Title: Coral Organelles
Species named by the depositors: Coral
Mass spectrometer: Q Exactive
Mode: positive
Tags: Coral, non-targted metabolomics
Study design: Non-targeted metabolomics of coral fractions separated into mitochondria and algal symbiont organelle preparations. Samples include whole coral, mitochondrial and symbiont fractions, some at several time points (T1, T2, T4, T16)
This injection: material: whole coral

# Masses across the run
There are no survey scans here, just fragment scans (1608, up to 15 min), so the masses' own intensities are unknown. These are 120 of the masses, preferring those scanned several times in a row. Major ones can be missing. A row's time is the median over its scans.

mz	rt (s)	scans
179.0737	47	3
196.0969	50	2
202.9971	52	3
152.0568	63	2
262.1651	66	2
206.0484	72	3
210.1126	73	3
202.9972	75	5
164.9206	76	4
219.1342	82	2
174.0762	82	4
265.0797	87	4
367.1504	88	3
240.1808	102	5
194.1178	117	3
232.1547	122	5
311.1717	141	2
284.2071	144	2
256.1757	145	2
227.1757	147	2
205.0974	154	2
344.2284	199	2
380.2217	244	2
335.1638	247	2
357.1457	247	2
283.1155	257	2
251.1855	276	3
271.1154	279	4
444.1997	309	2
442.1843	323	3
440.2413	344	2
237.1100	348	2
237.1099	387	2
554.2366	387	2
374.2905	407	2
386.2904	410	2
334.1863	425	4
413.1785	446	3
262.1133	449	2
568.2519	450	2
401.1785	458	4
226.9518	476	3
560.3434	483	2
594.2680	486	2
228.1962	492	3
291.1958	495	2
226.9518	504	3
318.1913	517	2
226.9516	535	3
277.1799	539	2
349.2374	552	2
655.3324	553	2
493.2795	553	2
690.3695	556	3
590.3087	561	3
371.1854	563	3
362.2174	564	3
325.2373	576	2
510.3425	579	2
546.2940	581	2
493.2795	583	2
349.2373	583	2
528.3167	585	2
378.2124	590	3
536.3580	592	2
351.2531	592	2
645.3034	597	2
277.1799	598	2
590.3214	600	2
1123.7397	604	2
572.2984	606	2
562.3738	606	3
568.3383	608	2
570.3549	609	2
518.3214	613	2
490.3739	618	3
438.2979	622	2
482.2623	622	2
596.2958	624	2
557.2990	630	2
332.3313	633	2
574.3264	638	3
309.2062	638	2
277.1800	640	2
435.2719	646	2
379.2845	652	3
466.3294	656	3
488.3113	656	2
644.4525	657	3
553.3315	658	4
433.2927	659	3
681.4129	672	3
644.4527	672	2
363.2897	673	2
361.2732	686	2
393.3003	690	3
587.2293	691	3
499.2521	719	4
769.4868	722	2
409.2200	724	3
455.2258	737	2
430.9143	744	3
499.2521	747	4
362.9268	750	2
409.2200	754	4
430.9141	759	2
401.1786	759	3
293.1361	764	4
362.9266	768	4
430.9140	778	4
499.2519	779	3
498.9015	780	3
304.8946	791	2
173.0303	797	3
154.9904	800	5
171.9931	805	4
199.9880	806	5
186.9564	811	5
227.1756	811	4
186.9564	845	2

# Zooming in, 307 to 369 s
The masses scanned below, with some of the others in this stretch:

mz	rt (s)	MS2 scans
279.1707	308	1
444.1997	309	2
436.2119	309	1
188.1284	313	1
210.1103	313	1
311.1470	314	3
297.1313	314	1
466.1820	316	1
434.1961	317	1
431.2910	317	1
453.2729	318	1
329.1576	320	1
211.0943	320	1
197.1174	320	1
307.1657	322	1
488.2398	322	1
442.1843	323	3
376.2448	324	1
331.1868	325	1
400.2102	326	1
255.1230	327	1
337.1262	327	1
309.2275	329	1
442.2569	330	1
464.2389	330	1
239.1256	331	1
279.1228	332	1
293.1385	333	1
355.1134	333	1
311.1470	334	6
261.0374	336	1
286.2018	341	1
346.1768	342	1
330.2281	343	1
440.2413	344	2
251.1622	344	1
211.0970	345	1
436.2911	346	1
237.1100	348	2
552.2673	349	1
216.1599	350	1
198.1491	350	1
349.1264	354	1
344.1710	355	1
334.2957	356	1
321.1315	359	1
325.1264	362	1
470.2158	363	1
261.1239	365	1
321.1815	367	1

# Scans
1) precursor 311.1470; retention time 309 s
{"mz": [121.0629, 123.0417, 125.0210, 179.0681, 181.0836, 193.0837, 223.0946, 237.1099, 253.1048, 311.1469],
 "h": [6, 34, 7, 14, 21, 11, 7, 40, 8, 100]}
C14H24NaO6+; most likely C14H24O6 as [M+Na]+. No structure assigned.
Peak formulas, by exact mass: 121.0629 C6H10NaO+; 123.0417 C5H8NaO2+; 125.0210 C4H6NaO3+; 179.0681 C8H12NaO3+; 181.0836 C8H14NaO3+; 193.0837 C9H14NaO3+; 223.0946 C10H16NaO4+ (C4H8O2 lost); 237.1099 C11H18NaO4+ (C3H6O2 lost); 253.1048 C11H18NaO5+ (C3H6O lost); 311.1469 precursor

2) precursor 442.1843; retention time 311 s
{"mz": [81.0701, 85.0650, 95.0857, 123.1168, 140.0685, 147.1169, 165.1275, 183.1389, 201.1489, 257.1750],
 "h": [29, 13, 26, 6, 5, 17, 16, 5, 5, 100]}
The ion is C17H33NO10P+. Class: Glycerophospholipids.
Peak formulas, by exact mass: 81.0701 C6H9+; 85.0650 C5H9O+; 95.0857 C7H11+; 123.1168 C9H15+; 147.1169 C11H15+; 165.1275 C11H17O+; 183.1389 C11H19O2+; 201.1489 C11H21O3+; 257.1750 C14H25O4+

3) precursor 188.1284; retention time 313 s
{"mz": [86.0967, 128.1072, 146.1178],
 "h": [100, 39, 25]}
C9H18NO3+; most likely C9H17NO3 as [M+H]+. No structure assigned. Class: Carboxylic acids and derivatives.
Peak formulas, by exact mass: 86.0967 C5H12N+; 128.1072 C7H14NO+ (C2H4O2 lost); 146.1178 C7H16NO2+ (C2H2O lost)

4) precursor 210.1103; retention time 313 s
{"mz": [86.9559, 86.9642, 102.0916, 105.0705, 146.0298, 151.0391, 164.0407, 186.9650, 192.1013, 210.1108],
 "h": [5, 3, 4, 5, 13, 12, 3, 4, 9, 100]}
Appears at about the same time as scan 3, and the two masses fit one molecule, C9H17NO3, as [M+H]+ there and [M+Na]+ here. So this ion is probably C9H17NNaO3+.

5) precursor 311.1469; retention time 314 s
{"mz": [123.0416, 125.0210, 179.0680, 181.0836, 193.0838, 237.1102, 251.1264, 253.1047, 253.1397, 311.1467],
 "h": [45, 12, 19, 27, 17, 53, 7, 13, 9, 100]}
C14H24NaO6+; most likely C14H24O6 as [M+Na]+. No structure assigned.
Peak formulas, by exact mass: 123.0416 C5H8NaO2+; 125.0210 C4H6NaO3+; 179.0680 C8H12NaO3+; 181.0836 C8H14NaO3+; 193.0838 C9H14NaO3+; 237.1102 C11H18NaO4+ (C3H6O2 lost); 251.1264 C12H20NaO4+ (C2H4O2 lost); 253.1047 C11H18NaO5+ (C3H6O lost); 311.1467 precursor

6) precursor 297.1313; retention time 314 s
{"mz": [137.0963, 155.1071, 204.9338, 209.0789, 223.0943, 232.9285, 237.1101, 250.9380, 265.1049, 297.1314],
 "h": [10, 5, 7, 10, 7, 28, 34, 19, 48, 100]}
Best ion formula, uncertain: C13H22NaO6+.
Peak formulas, by exact mass: 137.0963 C9H13O+; 155.1071 C9H15O2+; 209.0789 C9H14NaO4+ (C4H8O2 lost); 223.0943 C10H16NaO4+ (C3H6O2 lost); 237.1101 C11H18NaO4+ (C2H4O2 lost); 265.1049 C12H18NaO5+ (CH4O lost); 297.1314 precursor

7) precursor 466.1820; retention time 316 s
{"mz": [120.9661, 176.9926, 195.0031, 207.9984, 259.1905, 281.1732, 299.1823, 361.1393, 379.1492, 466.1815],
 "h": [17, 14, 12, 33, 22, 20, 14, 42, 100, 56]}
Formula candidates: C17H34NNaO10P+, score 0.32.

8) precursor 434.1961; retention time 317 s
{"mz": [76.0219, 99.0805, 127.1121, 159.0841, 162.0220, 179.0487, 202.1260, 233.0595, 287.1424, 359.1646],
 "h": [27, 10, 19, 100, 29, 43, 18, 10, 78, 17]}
C18H32N3O7S+; most likely C18H31N3O7S as [M+H]+. No structure assigned. Class: Carboxylic acids and derivatives.
Peak formulas, by exact mass: 76.0219 C2H6NS+; 99.0805 C6H11O+; 127.1121 C8H15O+; 159.0841 C8H15OS+; 162.0220 C5H8NO3S+; 202.1260 C10H20NOS+; 287.1424 C13H23N2O3S+; 359.1646 C16H27N2O5S+ (C2H5NO2 lost)
Structure candidates for C18H31N3O7S [M+H]+, most likely first: CCCCCC(=O)CCSCC(NC(=O)CCC(N)C(=O)O)C(=O)NCC(=O)O (in silico), p=0.21; something else, p=0.79

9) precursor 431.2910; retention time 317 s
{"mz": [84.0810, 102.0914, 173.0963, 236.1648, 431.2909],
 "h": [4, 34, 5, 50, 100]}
[M+H]+ of C25H38N2O4; best candidate, uncertain: CN(C)CC(O)COc1ccc(C(C)(C)c2ccc(OCC(O)CN(C)C)cc2)cc1.
Peak formulas, by exact mass: 84.0810 C5H10N+; 102.0914 C5H12NO+; 173.0963 C12H13O+; 236.1648 C14H22NO2+; 431.2909 precursor
Structure candidates for C25H38N2O4 [M+H]+, most likely first: CN(C)CC(O)COc1ccc(C(C)(C)c2ccc(OCC(O)CN(C)C)cc2)cc1, p=0.63; something else, p=0.37

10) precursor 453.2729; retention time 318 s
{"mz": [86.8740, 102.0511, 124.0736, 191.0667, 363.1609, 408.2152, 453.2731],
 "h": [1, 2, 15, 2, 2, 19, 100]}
Elutes with scan 9, and the two masses fit one molecule, C25H38N2O4, as [M+H]+ there and [M+Na]+ here. [M+Na]+ of C25H38N2O4; best candidate, uncertain: CN(C)CC(O)COc1ccc(C(C)(C)c2ccc(OCC(O)CN(C)C)cc2)cc1. Class: Benzene and substituted derivatives. This ion alone may not settle the call.
Peak formulas, by exact mass: 124.0736 C5H11NNaO+; 408.2152 C23H31NNaO4+ (C2H7N lost); 453.2731 precursor

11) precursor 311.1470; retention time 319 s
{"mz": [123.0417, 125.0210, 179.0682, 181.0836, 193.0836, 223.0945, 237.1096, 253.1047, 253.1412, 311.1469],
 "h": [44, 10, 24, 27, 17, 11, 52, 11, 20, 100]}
C14H24NaO6+; most likely C14H24O6 as [M+Na]+. No structure assigned.
Peak formulas, by exact mass: 123.0417 C5H8NaO2+; 125.0210 C4H6NaO3+; 179.0682 C8H12NaO3+; 181.0836 C8H14NaO3+; 193.0836 C9H14NaO3+; 223.0945 C10H16NaO4+ (C4H8O2 lost); 237.1096 C11H18NaO4+ (C3H6O2 lost); 253.1047 C11H18NaO5+ (C3H6O lost); 253.1412 C12H22NaO4+ (C2H2O2 lost); 311.1469 precursor

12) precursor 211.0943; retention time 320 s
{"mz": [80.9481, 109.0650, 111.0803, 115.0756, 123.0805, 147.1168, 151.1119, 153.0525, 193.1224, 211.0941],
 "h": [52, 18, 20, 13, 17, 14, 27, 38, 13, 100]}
Best ion formula, uncertain: C9H16NaO4+.
Peak formulas, by exact mass: 109.0650 C7H9O+; 111.0803 C7H11O+; 115.0756 C6H11O2+ (C3H5NaO2 lost); 123.0805 C8H11O+; 153.0525 C6H10NaO3+ (C3H6O lost); 211.0941 precursor

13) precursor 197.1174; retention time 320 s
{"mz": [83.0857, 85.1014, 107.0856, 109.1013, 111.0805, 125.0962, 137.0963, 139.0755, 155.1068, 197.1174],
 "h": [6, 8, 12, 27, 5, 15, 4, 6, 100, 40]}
The ion is C11H17O3+.
Peak formulas, by exact mass: 83.0857 C6H11+; 85.1014 C6H13+; 107.0856 C8H11+ (C3H6O3 lost); 109.1013 C8H13+ (C3H4O3 lost); 111.0805 C7H11O+ (C4H6O2 lost); 125.0962 C8H13O+ (C3H4O2 lost); 137.0963 C9H13O+ (C2H4O2 lost); 139.0755 C8H11O2+ (C3H6O lost); 155.1068 C9H15O2+ (C2H2O lost); 197.1174 precursor

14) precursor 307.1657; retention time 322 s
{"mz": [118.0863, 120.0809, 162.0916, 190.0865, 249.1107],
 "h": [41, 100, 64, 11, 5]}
C16H23N2O4+; most likely C16H22N2O4 as [M+H]+. No structure assigned. Class: Carboxylic acids and derivatives.
Peak formulas, by exact mass: 118.0863 C5H12NO2+; 120.0809 C8H10N+; 162.0916 C10H12NO+; 190.0865 C11H12NO2+

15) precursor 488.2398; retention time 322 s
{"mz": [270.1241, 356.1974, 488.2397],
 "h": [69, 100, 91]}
Formula candidates: C25H34N3O7+, score 0.11. Losses from the precursor: C5H8O4 to 356.1974.

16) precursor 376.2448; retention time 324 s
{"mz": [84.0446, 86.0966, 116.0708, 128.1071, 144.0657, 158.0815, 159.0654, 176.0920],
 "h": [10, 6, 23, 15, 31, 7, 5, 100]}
Formula candidates: C17H34N3O6+, score 0.66. The first would be C17H33N3O6 as [M+H]+. Assuming C17H34N3O6+: assigned ions: 176.0920 C7H14NO4+, 159.0654 C7H11O4+, 158.0815 C7H12NO3+, 144.0657 C6H10NO3+, 128.1071 C7H14NO+, 116.0708 C5H10NO2+, 86.0966 C5H12N+, 84.0446 C4H6NO+.

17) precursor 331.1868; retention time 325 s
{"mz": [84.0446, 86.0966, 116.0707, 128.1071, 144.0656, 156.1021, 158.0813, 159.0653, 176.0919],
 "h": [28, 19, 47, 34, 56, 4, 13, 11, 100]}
C15H27N2O6+; most likely C15H26N2O6 as [M+H]+. No structure assigned. Class: Carboxylic acids and derivatives.
Peak formulas, by exact mass: 84.0446 C4H6NO+; 86.0966 C5H12N+; 116.0707 C5H10NO2+; 128.1071 C7H14NO+; 144.0656 C6H10NO3+; 156.1021 C8H14NO2+; 158.0813 C7H12NO3+; 159.0653 C7H11O4+; 176.0919 C7H14NO4+
Structure candidates for C15H26N2O6 [M+H]+, most likely first: COC(=O)CCC(NC(=O)C(CC(C)C)NC(C)=O)C(=O)OC, p=0.50; something else, p=0.50

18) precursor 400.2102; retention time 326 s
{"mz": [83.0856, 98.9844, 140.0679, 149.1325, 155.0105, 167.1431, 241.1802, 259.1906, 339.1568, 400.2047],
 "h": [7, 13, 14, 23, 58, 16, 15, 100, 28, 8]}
The ion is C16H35NO8P+. Class: Glycerophospholipids.
Peak formulas, by exact mass: 83.0856 C6H11+; 98.9844 H4O4P+; 149.1325 C11H17+; 155.0105 C3H8O5P+; 167.1431 C11H19O+; 241.1802 C14H25O3+; 259.1906 C14H27O4+; 339.1568 C14H28O7P+ (C2H7NO lost)

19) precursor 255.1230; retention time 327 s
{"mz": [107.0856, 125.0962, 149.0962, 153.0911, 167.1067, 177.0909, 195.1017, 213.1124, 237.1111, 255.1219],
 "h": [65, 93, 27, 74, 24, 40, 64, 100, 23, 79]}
C13H19O5+; most likely C13H18O5 as [M+H]+. No structure assigned.
Peak formulas, by exact mass: 107.0856 C8H11+; 125.0962 C8H13O+; 149.0962 C10H13O+; 153.0911 C9H13O2+; 167.1067 C10H15O2+ (C3H4O3 lost); 177.0909 C11H13O2+ (C2H6O3 lost); 195.1017 C11H15O3+ (C2H4O2 lost); 213.1124 C11H17O4+ (C2H2O lost); 255.1219 precursor

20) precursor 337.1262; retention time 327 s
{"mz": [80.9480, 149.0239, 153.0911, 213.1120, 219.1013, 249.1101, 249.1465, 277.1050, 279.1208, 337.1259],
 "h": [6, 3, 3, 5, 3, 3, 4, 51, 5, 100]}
Best ion formula, uncertain: C15H22NaO7+.
Peak formulas, by exact mass: 149.0239 C8H5O3+; 153.0911 C9H13O2+; 213.1120 C11H17O4+; 219.1013 C13H15O3+; 249.1101 C12H18NaO4+ (C3H4O3 lost); 249.1465 C13H22NaO3+ (C2O4 lost); 277.1050 C13H18NaO5+ (C2H4O2 lost); 279.1208 C13H20NaO5+ (C2H2O2 lost); 337.1259 precursor

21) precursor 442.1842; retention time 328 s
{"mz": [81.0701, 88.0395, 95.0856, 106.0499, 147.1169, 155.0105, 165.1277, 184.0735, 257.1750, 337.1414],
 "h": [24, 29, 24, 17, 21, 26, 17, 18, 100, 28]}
A weak lead: LPS 11:1;O, C17H32NO10P, [M+H]+.
Peak formulas, by exact mass: 81.0701 C6H9+; 88.0395 C3H6NO2+; 95.0856 C7H11+; 106.0499 C3H8NO3+; 147.1169 C11H15+; 155.0105 C3H8O5P+; 165.1277 C11H17O+; 184.0735 C5H15NO4P+; 257.1750 C14H25O4+; 337.1414 C14H26O7P+

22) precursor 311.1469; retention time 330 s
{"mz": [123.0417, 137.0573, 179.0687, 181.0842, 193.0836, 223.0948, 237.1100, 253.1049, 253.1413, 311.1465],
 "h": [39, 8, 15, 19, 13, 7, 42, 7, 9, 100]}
C14H24NaO6+; most likely C14H24O6 as [M+Na]+. No structure assigned.
Peak formulas, by exact mass: 123.0417 C5H8NaO2+; 137.0573 C6H10NaO2+; 179.0687 C8H12NaO3+; 181.0842 C8H14NaO3+; 193.0836 C9H14NaO3+; 223.0948 C10H16NaO4+ (C4H8O2 lost); 237.1100 C11H18NaO4+ (C3H6O2 lost); 253.1049 C11H18NaO5+ (C3H6O lost); 253.1413 C12H22NaO4+ (C2H2O2 lost); 311.1465 precursor

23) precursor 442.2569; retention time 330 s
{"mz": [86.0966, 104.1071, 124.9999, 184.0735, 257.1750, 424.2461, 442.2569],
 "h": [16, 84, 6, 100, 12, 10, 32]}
A weak lead: LPC 11:0;O, C19H40NO8P, [M+H]+.
Peak formulas, by exact mass: 86.0966 C5H12N+; 104.1071 C5H14NO+; 124.9999 C2H6O4P+; 184.0735 C5H15NO4P+; 257.1750 C14H25O4+; 424.2461 C19H39NO7P+ (H2O lost); 442.2569 precursor

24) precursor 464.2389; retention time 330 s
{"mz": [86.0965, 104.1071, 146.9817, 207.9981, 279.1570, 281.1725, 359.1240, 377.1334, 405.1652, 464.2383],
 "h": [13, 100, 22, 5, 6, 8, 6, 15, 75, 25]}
Appears at about the same time as scan 23, and together they fit one molecule, C19H40NO8P, as [M+H]+ there and [M+Na]+ here. A weak lead: LPC 11:0;O, C19H40NO8P, [M+Na]+.
Peak formulas, by exact mass: 86.0965 C5H12N+; 104.1071 C5H14NO+; 146.9817 C2H5NaO4P+; 207.9981 C3H8NNaO6P+; 281.1725 C14H26NaO4+; 377.1334 C14H27NaO8P+ (C5H13N lost); 405.1652 C16H31NaO8P+ (C3H9N lost); 464.2383 precursor

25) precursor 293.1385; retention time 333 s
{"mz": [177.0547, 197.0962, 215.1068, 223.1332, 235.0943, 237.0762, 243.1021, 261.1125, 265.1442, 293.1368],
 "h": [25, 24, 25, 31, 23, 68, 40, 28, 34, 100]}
The ion is C16H21O5+.
Peak formulas, by exact mass: 177.0547 C10H9O3+; 197.0962 C14H13O+; 215.1068 C14H15O2+ (C2H6O3 lost); 223.1332 C13H19O3+ (C3H2O2 lost); 237.0762 C12H13O5+ (C4H8 lost); 243.1021 C15H15O3+; 261.1125 C15H17O4+ (CH4O lost); 265.1442 C15H21O4+ (CO lost); 293.1368 precursor

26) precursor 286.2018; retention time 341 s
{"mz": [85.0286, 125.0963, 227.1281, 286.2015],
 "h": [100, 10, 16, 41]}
The ion is C15H28NO4+. Class: Fatty Acyls.
Peak formulas, by exact mass: 85.0286 C4H5O2+; 125.0963 C8H13O+; 227.1281 C12H19O4+ (C3H9N lost); 286.2015 precursor

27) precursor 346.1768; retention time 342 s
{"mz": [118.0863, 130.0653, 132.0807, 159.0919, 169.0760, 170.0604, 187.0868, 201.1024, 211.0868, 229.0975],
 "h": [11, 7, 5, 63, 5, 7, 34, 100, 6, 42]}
C18H24N3O4+; most likely C18H23N3O4 as [M+H]+. No structure assigned. Class: Carboxylic acids and derivatives.
Peak formulas, by exact mass: 118.0863 C5H12NO2+; 130.0653 C9H8N+; 132.0807 C9H10N+; 159.0919 C10H11N2+; 169.0760 C11H9N2+; 170.0604 C11H8NO+; 187.0868 C11H11N2O+; 201.1024 C12H13N2O+; 211.0868 C13H11N2O+; 229.0975 C13H13N2O2+
Structure candidates for C18H23N3O4 [M+H]+, most likely first: CC(=O)NC(Cc1c[nH]c2ccccc12)C(=O)NC(C(=O)O)C(C)C, p=0.11; something else, p=0.89

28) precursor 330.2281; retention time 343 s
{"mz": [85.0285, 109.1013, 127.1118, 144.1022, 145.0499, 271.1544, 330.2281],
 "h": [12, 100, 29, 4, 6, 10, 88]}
The ion is C17H32NO5+.
Peak formulas, by exact mass: 85.0285 C4H5O2+; 109.1013 C8H13+; 127.1118 C8H15O+; 144.1022 C7H14NO2+; 145.0499 C6H9O4+; 271.1544 C14H23O5+ (C3H9N lost); 330.2281 precursor

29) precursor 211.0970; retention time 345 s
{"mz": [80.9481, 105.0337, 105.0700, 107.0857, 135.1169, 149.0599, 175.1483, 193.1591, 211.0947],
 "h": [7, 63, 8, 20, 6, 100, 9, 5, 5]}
C11H15O4+; most likely C11H14O4 as [M+H]+. No structure assigned.
Peak formulas, by exact mass: 105.0337 C7H5O+; 105.0700 C8H9+; 107.0857 C8H11+; 149.0599 C9H9O2+ (C2H6O2 lost); 211.0947 precursor
Structure candidates for C11H14O4 [M+H]+, most likely first: 2-(2-Hydroxyethoxy)ethyl benzoate, O=C(OCCOCCO)c1ccccc1, p=0.37; something else, p=0.63

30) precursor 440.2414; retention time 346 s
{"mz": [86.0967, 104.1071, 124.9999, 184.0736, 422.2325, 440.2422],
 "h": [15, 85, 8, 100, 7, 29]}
A weak lead: PC 11:0, C19H38NO8P, [M+H]+.
Peak formulas, by exact mass: 86.0967 C5H12N+; 104.1071 C5H14NO+; 124.9999 C2H6O4P+; 184.0736 C5H15NO4P+; 440.2422 precursor

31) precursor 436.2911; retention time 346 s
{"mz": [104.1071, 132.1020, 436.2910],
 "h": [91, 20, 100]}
Formula candidates: C21H42NO8+, score 0.81; C22H46NO3S2+, score 0.13. By mass alone: 132.1020 C6H14NO2+, 104.1071 C5H14NO+. Commonly read as 104.1071 (choline), though other structures fit.

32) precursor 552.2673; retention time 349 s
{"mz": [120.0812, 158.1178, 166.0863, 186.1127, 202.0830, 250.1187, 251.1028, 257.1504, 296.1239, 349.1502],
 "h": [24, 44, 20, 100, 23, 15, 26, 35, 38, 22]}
By mass alone: 158.1178 C8H16NO2+, 120.0812 C8H10N+. Commonly read as 120.0812 (phenylalanine immonium), though other structures fit.

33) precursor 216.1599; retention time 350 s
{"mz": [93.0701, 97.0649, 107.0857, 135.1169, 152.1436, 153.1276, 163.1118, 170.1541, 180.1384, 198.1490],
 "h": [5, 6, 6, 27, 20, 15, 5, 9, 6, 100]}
C11H22NO3+; most likely C11H21NO3 as [M+H]+. No structure assigned.
Peak formulas, by exact mass: 93.0701 C7H9+; 97.0649 C6H9O+; 107.0857 C8H11+; 135.1169 C10H15+; 152.1436 C10H18N+ (CH2O2 + H2O lost); 153.1276 C10H17O+ (CH5NO2 lost); 163.1118 C11H15O+ (2 H2O + NH3 lost); 170.1541 C10H20NO+ (CH2O2 lost); 180.1384 C11H18NO+ (2 H2O lost); 198.1490 C11H20NO2+ (H2O lost)
Structure candidates for C11H21NO3 [M+H]+, most likely first: 11-amino-11-oxoundecanoic acid, NC(=O)CCCCCCCCCC(=O)O (in silico), p=0.19; 11-amino-2-oxoundecanoic acid, NCCCCCCCCCC(=O)C(=O)O, p=0.03; something else, p=0.78

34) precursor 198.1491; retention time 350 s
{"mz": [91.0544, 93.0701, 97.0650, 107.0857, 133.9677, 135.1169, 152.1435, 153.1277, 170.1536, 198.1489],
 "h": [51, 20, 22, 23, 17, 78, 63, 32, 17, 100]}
Comes out with scan 33, and together they fit one molecule, C11H21NO3, as [M+H]+ there and [M+H-H2O]+ here. So this ion is probably C11H20NO2+.
Peak formulas, by exact mass: 91.0544 C7H7+; 93.0701 C7H9+; 97.0650 C6H9O+; 107.0857 C8H11+ (C3H9NO2 lost); 135.1169 C10H15+ (CH5NO2 lost); 152.1435 C10H18N+ (CH2O2 lost); 153.1277 C10H17O+ (CH3NO lost); 170.1536 C10H20NO+ (CO lost); 198.1489 precursor

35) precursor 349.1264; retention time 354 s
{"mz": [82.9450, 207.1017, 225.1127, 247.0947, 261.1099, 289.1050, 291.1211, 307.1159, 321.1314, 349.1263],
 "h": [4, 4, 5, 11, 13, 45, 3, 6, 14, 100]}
C16H22NaO7+; most likely C16H22O7 as [M+Na]+. No structure assigned.
Peak formulas, by exact mass: 207.1017 C12H15O3+; 225.1127 C12H17O4+; 247.0947 C12H16NaO4+; 261.1099 C13H18NaO4+ (C3H4O3 lost); 289.1050 C14H18NaO5+ (C2H4O2 lost); 291.1211 C14H20NaO5+ (C2H2O2 lost); 307.1159 C14H20NaO6+ (C2H2O lost); 321.1314 C15H22NaO6+ (CO lost); 349.1263 precursor

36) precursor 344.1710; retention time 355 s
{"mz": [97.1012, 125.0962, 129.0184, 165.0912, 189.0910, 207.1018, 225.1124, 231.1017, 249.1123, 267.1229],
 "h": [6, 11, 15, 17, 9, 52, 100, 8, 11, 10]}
Comes out with scan 35, and the two masses fit one molecule, C16H22O7, as [M+Na]+ there and [M+NH4]+ here. The ion is then C16H26NO7+.
Peak formulas, by exact mass: 97.1012 C7H13+; 125.0962 C8H13O+; 129.0184 C5H5O4+; 165.0912 C10H13O2+; 189.0910 C12H13O2+; 207.1018 C12H15O3+; 225.1124 C12H17O4+; 231.1017 C14H15O3+; 249.1123 C14H17O4+; 267.1229 C14H19O5+ (C2H7NO2 lost)

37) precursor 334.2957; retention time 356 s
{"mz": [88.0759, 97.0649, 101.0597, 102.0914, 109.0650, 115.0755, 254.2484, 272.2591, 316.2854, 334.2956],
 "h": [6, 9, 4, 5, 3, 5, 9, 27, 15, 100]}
C18H40NO4+; most likely C18H39NO4 as [M+H]+. No structure assigned.
Peak formulas, by exact mass: 88.0759 C4H10NO+; 97.0649 C6H9O+; 101.0597 C5H9O2+; 102.0914 C5H12NO+; 109.0650 C7H9O+; 115.0755 C6H11O2+; 254.2484 C16H32NO+; 272.2591 C16H34NO2+ (C2H6O2 lost); 316.2854 C18H38NO3+ (H2O lost); 334.2956 precursor
Structure candidates for C18H39NO4 [M+H]+, most likely first: CCCCCCCCCCC(O)CN(CCO)CCOCCO (in silico), p=0.14; OCCCCCCCCCCCCC(O)CN(CCO)CCO (in silico), p=0.04; something else, p=0.82

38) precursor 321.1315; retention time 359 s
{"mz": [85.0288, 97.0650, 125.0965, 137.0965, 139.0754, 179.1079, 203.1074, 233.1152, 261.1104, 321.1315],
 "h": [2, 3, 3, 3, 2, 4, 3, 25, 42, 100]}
C15H22NaO6+; most likely C15H22O6 as [M+Na]+. No structure assigned.
Peak formulas, by exact mass: 85.0288 C4H5O2+; 97.0650 C6H9O+; 125.0965 C8H13O+; 137.0965 C9H13O+; 139.0754 C8H11O2+; 203.1074 C13H15O2+; 233.1152 C12H18NaO3+ (C3H4O3 lost); 261.1104 C13H18NaO4+ (C2H4O2 lost); 321.1315 precursor

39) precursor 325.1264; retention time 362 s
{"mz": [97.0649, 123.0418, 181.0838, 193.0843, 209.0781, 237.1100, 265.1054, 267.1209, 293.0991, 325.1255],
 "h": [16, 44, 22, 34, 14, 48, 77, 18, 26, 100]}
Losses from the precursor: CH4O to 293.0991, C2H4O2 to 265.1054, C5H8O4 to 193.0843. By mass alone: 97.0649 C6H9O+.

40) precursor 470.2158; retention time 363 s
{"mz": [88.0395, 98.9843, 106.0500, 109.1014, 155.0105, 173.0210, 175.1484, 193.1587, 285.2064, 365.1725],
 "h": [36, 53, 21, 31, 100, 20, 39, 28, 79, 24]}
Best ion formula, uncertain: C19H37NO10P+.
Peak formulas, by exact mass: 88.0395 C3H6NO2+; 98.9843 H4O4P+; 106.0500 C3H8NO3+; 109.1014 C8H13+; 155.0105 C3H8O5P+; 173.0210 C3H10O6P+; 175.1484 C13H19+; 193.1587 C13H21O+; 285.2064 C16H29O4+; 365.1725 C16H30O7P+

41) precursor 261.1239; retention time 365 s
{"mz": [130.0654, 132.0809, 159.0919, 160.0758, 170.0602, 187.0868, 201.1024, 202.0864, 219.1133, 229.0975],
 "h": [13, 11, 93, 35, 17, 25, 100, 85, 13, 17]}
[M+H]+ of C14H16N2O3; best candidate, uncertain: methyl (2S)-2-acetamido-3-(1H-indol-3-yl)propanoate, COC(=O)C(Cc1c[nH]c2ccccc12)NC(C)=O. Class: Carboxylic acids and derivatives.
Peak formulas, by exact mass: 130.0654 C9H8N+; 132.0809 C9H10N+; 159.0919 C10H11N2+; 160.0758 C10H10NO+; 170.0602 C11H8NO+ (C3H9NO2 lost); 187.0868 C11H11N2O+ (C3H6O2 lost); 201.1024 C12H13N2O+ (C2H4O2 lost); 202.0864 C12H12NO2+ (C2H5NO lost); 219.1133 C12H15N2O2+ (C2H2O lost); 229.0975 C13H13N2O2+ (CH4O lost)
Structure candidates for C14H16N2O3 [M+H]+, most likely first: methyl (2S)-2-acetamido-3-(1H-indol-3-yl)propanoate, COC(=O)C(Cc1c[nH]c2ccccc12)NC(C)=O, p=0.66; N-acetyl-N-[2-(5-hydroxy-1H-indol-3-yl)ethyl]acetamide, CC(=O)N(CCc1c[nH]c2ccc(O)cc12)C(C)=O, p=0.06; something else, p=0.28

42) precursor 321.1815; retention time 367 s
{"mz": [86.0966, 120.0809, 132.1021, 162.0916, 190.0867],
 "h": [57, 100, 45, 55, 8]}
C17H25N2O4+; most likely C17H24N2O4 as [M+H]+. No structure assigned. Class: Carboxylic acids and derivatives.
Peak formulas, by exact mass: 86.0966 C5H12N+; 120.0809 C8H10N+; 132.1021 C6H14NO2+; 162.0916 C10H12NO+; 190.0867 C11H12NO2+
Structure candidates for C17H24N2O4 [M+H]+, most likely first: CC(=O)NC(Cc1ccccc1)C(=O)NC(CC(C)C)C(=O)O, p=0.45; CC(=O)NC(CC(C)C)C(=O)NC(Cc1ccccc1)C(=O)O, p=0.09; something else, p=0.46

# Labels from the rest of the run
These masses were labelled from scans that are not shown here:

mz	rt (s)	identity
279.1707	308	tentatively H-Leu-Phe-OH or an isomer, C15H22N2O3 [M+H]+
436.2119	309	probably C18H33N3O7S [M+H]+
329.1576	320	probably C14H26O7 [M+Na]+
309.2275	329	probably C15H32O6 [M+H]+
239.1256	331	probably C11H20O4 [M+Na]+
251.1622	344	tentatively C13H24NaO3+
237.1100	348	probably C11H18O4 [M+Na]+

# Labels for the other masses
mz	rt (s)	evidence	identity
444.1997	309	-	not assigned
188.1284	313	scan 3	probably C9H17NO3 [M+H]+
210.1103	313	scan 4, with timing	probably [M+Na]+ of the molecule that gives 188.1284 (C9H17NO3)
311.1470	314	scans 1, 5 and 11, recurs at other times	probably C14H24O6 [M+Na]+ (perhaps background, or a peak's tail)
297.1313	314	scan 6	tentatively C13H22NaO6+
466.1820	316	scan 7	not assigned
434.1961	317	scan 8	probably C18H31N3O7S [M+H]+
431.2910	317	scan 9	tentatively CN(C)CC(O)COc1ccc(C(C)(C)c2ccc(OCC(O)CN(C)C)cc2)cc1, C25H38N2O4 [M+H]+, usually a lab contaminant
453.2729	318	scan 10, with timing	probably [M+Na]+ of the molecule that gives 431.2910 (C25H38N2O4), usually a lab contaminant
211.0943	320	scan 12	tentatively C9H16NaO4+
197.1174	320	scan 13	C11H17O3+
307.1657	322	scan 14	probably C16H22N2O4 [M+H]+
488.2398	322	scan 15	not assigned
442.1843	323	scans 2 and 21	tentatively LPS 11:1;O, C17H32NO10P [M+H]+
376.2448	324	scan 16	not assigned
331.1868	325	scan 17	probably C15H26N2O6 [M+H]+
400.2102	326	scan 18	C16H35NO8P+
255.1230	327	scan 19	probably C13H18O5 [M+H]+
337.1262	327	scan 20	tentatively C15H22NaO7+
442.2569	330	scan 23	tentatively LPC 11:0;O, C19H40NO8P [M+H]+
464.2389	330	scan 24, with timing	probably [M+Na]+ of the molecule that gives 442.2569 (tentatively LPC 11:0;O)
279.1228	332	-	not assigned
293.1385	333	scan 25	C16H21O5+
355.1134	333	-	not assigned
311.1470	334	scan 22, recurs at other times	probably C14H24O6 [M+Na]+ (perhaps background, or a peak's tail)
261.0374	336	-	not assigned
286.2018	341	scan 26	C15H28NO4+
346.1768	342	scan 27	probably C18H23N3O4 [M+H]+
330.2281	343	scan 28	C17H32NO5+
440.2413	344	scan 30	tentatively PC 11:0, C19H38NO8P [M+H]+
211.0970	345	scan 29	probably C11H14O4 [M+H]+
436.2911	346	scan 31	not assigned
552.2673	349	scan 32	not assigned
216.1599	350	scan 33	probably C11H21NO3 [M+H]+
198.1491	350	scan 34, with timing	probably [M+H-H2O]+ of the molecule that gives 216.1599 (C11H21NO3)
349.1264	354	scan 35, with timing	probably [M+Na]+ of the molecule that gives 344.1710 (C16H22O7)
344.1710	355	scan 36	probably C16H22O7 [M+NH4]+
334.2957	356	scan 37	probably C18H39NO4 [M+H]+
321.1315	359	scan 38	probably C15H22O6 [M+Na]+
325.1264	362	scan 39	not assigned
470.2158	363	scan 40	tentatively C19H37NO10P+
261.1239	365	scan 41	tentatively methyl (2S)-2-acetamido-3-(1H-indol-3-yl)propanoate, C14H16N2O3 [M+H]+
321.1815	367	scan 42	probably C17H24N2O4 [M+H]+

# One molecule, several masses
- At 313 s, 2 masses probably come from one molecule, C9H17NO3: 188.1284 [M+H]+ and 210.1103 [M+Na]+.
- At 317 s, 2 masses probably come from one molecule, tentatively CN(C)CC(O)COc1ccc(C(C)(C)c2ccc(OCC(O)CN(C)C)cc2)cc1 (C25H38N2O4), usually a lab contaminant: 431.2910 [M+H]+ and 453.2729 [M+Na]+.
- At 330 s, 2 masses probably come from one molecule, tentatively LPC 11:0;O (C19H40NO8P): 442.2569 [M+H]+ and 464.2389 [M+Na]+.
- At 350 s, 2 masses probably come from one molecule, C11H21NO3: 216.1599 [M+H]+ and 198.1491 [M+H-H2O]+.
- At 355 s, 2 masses probably come from one molecule, C16H22O7: 344.1710 [M+NH4]+ and 349.1264 [M+Na]+.